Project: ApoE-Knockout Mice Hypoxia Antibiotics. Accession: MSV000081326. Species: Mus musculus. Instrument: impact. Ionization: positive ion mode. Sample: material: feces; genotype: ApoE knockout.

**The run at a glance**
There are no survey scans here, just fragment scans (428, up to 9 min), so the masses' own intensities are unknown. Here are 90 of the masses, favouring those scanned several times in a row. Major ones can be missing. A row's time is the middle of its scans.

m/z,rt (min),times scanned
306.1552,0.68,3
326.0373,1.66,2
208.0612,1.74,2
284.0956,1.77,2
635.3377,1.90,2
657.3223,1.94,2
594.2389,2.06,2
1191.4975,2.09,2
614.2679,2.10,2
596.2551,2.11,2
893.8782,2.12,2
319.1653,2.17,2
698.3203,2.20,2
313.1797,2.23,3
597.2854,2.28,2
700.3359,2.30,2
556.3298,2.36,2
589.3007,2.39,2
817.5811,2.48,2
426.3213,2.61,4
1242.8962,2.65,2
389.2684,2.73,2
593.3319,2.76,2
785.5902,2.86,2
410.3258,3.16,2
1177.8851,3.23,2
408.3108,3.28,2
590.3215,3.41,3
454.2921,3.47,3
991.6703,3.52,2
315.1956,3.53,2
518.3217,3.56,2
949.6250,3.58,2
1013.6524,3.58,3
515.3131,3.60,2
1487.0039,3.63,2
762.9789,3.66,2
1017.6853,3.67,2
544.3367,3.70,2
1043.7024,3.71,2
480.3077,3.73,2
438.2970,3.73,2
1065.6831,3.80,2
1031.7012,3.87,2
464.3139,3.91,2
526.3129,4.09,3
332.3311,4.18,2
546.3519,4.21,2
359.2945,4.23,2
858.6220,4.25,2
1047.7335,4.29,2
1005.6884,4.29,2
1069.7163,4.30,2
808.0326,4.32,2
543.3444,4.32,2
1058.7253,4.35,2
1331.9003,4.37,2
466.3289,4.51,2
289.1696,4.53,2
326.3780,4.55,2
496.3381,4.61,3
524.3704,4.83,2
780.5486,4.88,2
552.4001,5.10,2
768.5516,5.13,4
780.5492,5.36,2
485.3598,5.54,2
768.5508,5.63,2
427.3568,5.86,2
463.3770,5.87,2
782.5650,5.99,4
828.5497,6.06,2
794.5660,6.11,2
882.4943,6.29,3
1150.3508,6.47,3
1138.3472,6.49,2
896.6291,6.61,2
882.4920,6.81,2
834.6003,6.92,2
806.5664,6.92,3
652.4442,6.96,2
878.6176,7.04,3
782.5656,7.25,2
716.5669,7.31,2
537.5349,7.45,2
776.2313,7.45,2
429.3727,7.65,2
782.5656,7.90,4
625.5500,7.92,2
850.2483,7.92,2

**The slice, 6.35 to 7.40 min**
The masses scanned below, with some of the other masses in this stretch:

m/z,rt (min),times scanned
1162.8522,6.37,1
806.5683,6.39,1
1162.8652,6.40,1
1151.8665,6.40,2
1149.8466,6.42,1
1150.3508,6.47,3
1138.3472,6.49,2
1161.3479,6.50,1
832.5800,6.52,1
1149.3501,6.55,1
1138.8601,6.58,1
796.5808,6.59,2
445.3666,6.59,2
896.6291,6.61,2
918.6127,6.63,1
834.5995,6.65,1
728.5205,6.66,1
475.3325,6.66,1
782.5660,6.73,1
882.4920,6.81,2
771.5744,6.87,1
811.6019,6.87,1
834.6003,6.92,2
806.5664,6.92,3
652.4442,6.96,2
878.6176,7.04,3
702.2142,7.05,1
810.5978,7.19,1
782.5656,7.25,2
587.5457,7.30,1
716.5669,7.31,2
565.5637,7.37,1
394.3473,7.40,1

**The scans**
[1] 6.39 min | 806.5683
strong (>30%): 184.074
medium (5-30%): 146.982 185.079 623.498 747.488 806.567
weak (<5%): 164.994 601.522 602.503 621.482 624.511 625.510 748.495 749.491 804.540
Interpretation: Likely formula C46H80NO8P ([M+H]+, ion C46H81NO8P+). Likely class: Glycerophospholipids.
Assigned peaks:
- m/z 184.074 C5H15NO4P+
- m/z 806.567 C46H81NO8P+ (precursor)

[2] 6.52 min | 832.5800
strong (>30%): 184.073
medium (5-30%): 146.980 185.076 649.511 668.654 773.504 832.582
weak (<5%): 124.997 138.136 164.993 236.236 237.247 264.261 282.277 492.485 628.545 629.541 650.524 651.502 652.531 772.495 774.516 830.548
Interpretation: Ion formula probably C46H84NNaO8P+. Likely class: Glycerophospholipids.
Assigned peaks:
- m/z 164.993 C2H7NaO5P+
- m/z 650.524 C37H74NNaO4P+ loss of C9H10O4
- m/z 832.582 C46H84NNaO8P+ (precursor)

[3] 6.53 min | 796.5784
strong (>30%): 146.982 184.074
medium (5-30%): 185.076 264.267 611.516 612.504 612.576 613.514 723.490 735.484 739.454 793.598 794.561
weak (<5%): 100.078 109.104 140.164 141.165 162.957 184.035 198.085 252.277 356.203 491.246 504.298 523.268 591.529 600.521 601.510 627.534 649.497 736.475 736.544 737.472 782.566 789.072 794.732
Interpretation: Ion formula probably C45H81NO8P+. What was isolated is the M+2 isotope of that ion.

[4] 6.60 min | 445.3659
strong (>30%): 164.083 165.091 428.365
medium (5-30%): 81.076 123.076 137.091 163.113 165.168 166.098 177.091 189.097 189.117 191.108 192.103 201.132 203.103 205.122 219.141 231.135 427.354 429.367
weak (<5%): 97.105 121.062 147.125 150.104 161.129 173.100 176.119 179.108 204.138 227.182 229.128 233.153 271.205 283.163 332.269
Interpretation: Likely formula C29H48O3 ([M+H]+, ion C29H49O3+). Likely class: Prenol lipids.
Assigned peaks:
- m/z 164.083 C10H12O2+•
- m/z 165.091 C10H13O2+
- m/z 166.098 C10H14O2+•
- m/z 177.091 C11H13O2+
- m/z 191.108 C12H15O2+
- m/z 205.122 C13H17O2+
- m/z 233.153 C15H21O2+
- m/z 271.205 C19H27O+ loss of C10H22O2
- m/z 428.365 C29H48O2+•
Possible structures for C29H48O3 [M+H]+ (probability):
- Cc1c(C)c2c(c(C)c1O)CC(=O)C(C)(CCCC(C)CCCC(C)CCCC(C)C)O2: 0.17
- Cc1c(C)c2c(c(C)c1O)CCC(C)(CCCC(C)CCCC(C)CCCC1(C)CO1)O2 (in silico): 0.06
- other: 0.77

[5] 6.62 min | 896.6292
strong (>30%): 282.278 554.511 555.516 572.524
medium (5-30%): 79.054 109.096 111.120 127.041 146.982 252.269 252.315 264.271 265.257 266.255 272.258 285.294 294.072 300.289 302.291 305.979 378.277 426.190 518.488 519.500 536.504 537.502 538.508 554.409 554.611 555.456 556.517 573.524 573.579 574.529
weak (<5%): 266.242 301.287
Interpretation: Losses from the precursor: C12H20O10 to 572.524. Fragments with one fitting formula: 79.054 C6H7+. No confident formula. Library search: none.

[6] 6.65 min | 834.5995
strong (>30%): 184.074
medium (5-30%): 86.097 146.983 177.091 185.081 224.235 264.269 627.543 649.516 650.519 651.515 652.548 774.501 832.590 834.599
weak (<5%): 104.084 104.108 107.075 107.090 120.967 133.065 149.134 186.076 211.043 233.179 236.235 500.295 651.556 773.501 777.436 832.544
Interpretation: Likely formula C48H84NO8P ([M+H]+, ion C48H85NO8P+). Likely class: Glycerophospholipids.
Assigned peaks:
- m/z 86.097 C5H12N+
- m/z 177.091 C11H13O2+
- m/z 184.074 C5H15NO4P+
- m/z 185.081 C9H13O4+
- m/z 264.269 C18H34N+
- m/z 649.516 C36H74O7P+ loss of C12H11NO
- m/z 652.548 C46H70NO+
- m/z 834.599 C48H85NO8P+ (precursor)

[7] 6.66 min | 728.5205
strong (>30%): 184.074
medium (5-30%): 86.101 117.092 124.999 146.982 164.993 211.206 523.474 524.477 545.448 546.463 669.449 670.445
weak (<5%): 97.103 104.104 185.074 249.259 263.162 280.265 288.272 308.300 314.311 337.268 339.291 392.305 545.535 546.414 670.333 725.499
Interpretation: Ion formula probably C38H76NNaO8P+. Likely class: Glycerophospholipids.
Assigned peaks:
- m/z 117.092 C6H13O2+
- m/z 146.982 C2H5NaO4P+
- m/z 164.993 C2H7NaO5P+
- m/z 211.206 C14H27O+
- m/z 339.291 C21H39O3+
- m/z 523.474 C33H63O4+
- m/z 669.449 C35H67NaO8P+ loss of C3H9N
- m/z 670.445 C34H66NNaO8P+ loss of C4H10

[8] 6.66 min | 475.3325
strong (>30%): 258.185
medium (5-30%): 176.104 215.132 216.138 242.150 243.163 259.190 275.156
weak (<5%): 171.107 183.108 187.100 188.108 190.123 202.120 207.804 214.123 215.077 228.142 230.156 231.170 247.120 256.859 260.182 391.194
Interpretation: Ion formula probably C31H43N2O2+. This scan alone may not settle the call.
Assigned peaks:
- m/z 188.108 C12H14NO+
- m/z 216.138 C14H18NO+
- m/z 258.185 C17H24NO+
- m/z 275.156 C19H19N2+

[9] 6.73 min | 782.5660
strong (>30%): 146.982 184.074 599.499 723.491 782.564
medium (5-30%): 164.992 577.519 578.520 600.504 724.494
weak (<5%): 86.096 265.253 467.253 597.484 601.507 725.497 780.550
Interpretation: Probably PC 34:1, C42H82NO8P, as [M+Na]+.
Assigned peaks:
- m/z 86.096 C5H12N+
- m/z 146.982 C2H5NaO4P+
- m/z 164.992 C2H7NaO5P+
- m/z 467.253 C23H41NaO6P+
- m/z 723.491 C39H73NaO8P+ loss of C3H9N
- m/z 782.564 C42H82NNaO8P+ (precursor)

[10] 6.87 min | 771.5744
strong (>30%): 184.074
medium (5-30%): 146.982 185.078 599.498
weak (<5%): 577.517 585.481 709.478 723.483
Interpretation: Ion formula probably C43H81NO8P+.

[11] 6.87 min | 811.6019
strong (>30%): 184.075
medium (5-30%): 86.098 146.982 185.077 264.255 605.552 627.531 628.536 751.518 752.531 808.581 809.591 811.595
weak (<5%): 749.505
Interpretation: Ion formula C46H85NO8P+; adduct and structure open. What was isolated is the M+1 isotope of that ion.

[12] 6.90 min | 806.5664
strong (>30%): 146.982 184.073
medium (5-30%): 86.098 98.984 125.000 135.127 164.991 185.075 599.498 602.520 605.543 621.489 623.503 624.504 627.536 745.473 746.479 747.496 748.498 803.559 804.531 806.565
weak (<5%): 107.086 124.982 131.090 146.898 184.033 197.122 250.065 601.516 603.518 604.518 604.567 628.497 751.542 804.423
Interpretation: Probably PC 38:6, C46H80NO8P, as [M+H]+.
Assigned peaks:
- m/z 98.984 H4O4P+
- m/z 107.086 C8H11+
- m/z 125.000 C2H6O4P+
- m/z 184.073 C5H15NO4P+
- m/z 627.536 C41H71O4+ loss of C5H10NO4P
- m/z 747.496 C43H72O8P+ loss of C3H9N
- m/z 806.565 C46H81NO8P+ (precursor)

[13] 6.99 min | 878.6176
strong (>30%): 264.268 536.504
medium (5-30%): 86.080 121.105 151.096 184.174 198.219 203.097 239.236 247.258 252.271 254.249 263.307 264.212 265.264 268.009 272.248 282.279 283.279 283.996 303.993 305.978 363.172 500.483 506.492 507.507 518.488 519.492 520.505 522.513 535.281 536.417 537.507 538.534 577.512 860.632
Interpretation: Tentatively the lipid Hex2Cer 34:1;O3 (C46H87NO14, [M+H]+). This scan alone may not settle the call.
Assigned peaks:
- m/z 151.096 C6H15O4+
- m/z 254.249 C16H32NO+
- m/z 264.268 C18H34N+
- m/z 268.009 C10H6NO8+
- m/z 282.279 C18H36NO+
- m/z 303.993 C9H6NO11+
- m/z 500.483 C34H62NO+
- m/z 506.492 C33H64NO2+
- m/z 536.417 C28H58NO8+
- m/z 536.504 C34H66NO3+

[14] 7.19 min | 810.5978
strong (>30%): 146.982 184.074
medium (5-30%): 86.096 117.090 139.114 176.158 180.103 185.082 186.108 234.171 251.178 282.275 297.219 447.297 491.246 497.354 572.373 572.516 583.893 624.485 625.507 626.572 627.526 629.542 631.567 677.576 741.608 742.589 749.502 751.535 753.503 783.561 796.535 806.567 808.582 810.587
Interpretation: Probably PC 38:4, C46H84NO8P, as [M+H]+.
Assigned peaks:
- m/z 86.096 C5H12N+
- m/z 117.090 C6H13O2+
- m/z 180.103 C10H14NO2+
- m/z 184.074 C5H15NO4P+
- m/z 185.082 C9H13O4+
- m/z 234.171 C11H24NO4+
- m/z 251.178 C12H28O3P+
- m/z 297.219 C14H34O4P+
- m/z 572.373 C30H55NO7P+
- m/z 572.516 C34H71NO3P+
- m/z 626.572 C38H76NO5+ loss of C8H9O3P
- m/z 631.567 C41H75O4+ loss of C5H10NO4P

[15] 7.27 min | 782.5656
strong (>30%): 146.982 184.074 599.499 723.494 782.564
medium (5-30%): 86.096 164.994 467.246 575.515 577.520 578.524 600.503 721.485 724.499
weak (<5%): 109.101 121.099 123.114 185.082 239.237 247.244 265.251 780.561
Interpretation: Probably PC 34:1, C42H82NO8P, as [M+Na]+.
Assigned peaks:
- m/z 86.096 C5H12N+
- m/z 146.982 C2H5NaO4P+
- m/z 239.237 C16H31O+
- m/z 247.244 C18H31+
- m/z 723.494 C39H73NaO8P+ loss of C3H9N

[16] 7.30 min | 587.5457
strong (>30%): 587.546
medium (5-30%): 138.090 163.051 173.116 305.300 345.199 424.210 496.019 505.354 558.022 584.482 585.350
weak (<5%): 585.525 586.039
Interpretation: Ion formula probably C36H72N2NaO2+. This ion alone may not settle the call.

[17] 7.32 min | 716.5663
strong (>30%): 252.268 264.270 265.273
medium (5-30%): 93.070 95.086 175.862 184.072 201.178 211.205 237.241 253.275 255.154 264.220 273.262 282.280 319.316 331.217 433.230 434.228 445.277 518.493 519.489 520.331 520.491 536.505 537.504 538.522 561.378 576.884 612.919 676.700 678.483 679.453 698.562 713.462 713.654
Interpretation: Probably HexCer 34:1;O3, C40H77NO9, as [M+H]+.
Assigned peaks:
- m/z 93.070 C7H9+
- m/z 95.086 C7H11+
- m/z 211.205 C14H27O+
- m/z 252.268 C17H34N+
- m/z 264.270 C18H34N+
- m/z 282.280 C18H36NO+
- m/z 518.493 C34H64NO2+ loss of C6H14O7
- m/z 536.505 C34H66NO3+ loss of C6H12O6
- m/z 537.504 C38H65O+
- m/z 538.522 C34H68NO3+ loss of C6H10O6

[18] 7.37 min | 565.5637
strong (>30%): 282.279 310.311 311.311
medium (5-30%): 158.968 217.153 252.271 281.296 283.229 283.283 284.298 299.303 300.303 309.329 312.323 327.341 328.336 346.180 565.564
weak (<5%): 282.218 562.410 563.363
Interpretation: [M+H]+ of C36H72N2O2; probably N-[2-(hexadecanoylamino)ethyl]octadecanamide, CCCCCCCCCCCCCCCCCC(=O)NCCNC(=O)CCCCCCCCCCCCCCC or a near isomer. Likely class: Fatty Acyls. This scan alone may not settle the call.
Assigned peaks:
- m/z 281.296 C18H37N2+
- m/z 282.279 C18H36NO+
- m/z 310.311 C20H40NO+
- m/z 565.564 C36H73N2O2+ (precursor)

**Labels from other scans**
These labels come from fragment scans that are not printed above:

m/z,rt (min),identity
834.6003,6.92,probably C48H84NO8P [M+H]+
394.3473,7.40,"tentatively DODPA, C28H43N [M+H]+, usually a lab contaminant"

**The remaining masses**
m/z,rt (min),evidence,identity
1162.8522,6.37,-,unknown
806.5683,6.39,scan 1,probably C46H80NO8P [M+H]+
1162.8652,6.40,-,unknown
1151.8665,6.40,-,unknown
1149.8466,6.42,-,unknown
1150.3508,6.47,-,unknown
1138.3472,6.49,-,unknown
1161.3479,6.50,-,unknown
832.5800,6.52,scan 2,tentatively C46H84NNaO8P+
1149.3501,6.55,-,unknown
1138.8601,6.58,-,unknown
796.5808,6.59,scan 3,perhaps an isotope peak of C45H81NO8P+
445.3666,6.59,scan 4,probably C29H48O3 [M+H]+
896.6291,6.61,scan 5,unknown
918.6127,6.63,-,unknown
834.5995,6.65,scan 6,probably C48H84NO8P [M+H]+
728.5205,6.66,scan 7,tentatively C38H76NNaO8P+
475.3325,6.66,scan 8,tentatively C31H43N2O2+
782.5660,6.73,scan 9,"likely PC 34:1, C42H82NO8P [M+Na]+"
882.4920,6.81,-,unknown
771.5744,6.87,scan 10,perhaps an isotope peak of C43H81NO8P+
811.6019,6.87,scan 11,perhaps an isotope peak of C46H85NO8P+
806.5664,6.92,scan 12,"likely PC 38:6, C46H80NO8P [M+H]+"
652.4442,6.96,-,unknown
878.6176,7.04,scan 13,"tentatively Hex2Cer 34:1;O3, C46H87NO14 [M+H]+"
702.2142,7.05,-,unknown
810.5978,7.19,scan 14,"likely PC 38:4, C46H84NO8P [M+H]+"
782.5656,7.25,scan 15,"likely PC 34:1, C42H82NO8P [M+Na]+"
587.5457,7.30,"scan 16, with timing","probably [M+Na]+ of the molecule that gives 565.5637 (likely N-[2-(hexadecanoylamino)ethyl]octadecanamide or an isomer), usually a lab contaminant"
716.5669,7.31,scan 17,"likely HexCer 34:1;O3, C40H77NO9 [M+H]+"
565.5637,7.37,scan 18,"likely N-[2-(hexadecanoylamino)ethyl]octadecanamide or an isomer, C36H72N2O2 [M+H]+, usually a lab contaminant"

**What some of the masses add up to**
- At 7.37 min, 2 masses probably come from one molecule, likely N-[2-(hexadecanoylamino)ethyl]octadecanamide or an isomer (C36H72N2O2), usually a lab contaminant: 565.5637 [M+H]+ and 587.5457 [M+Na]+.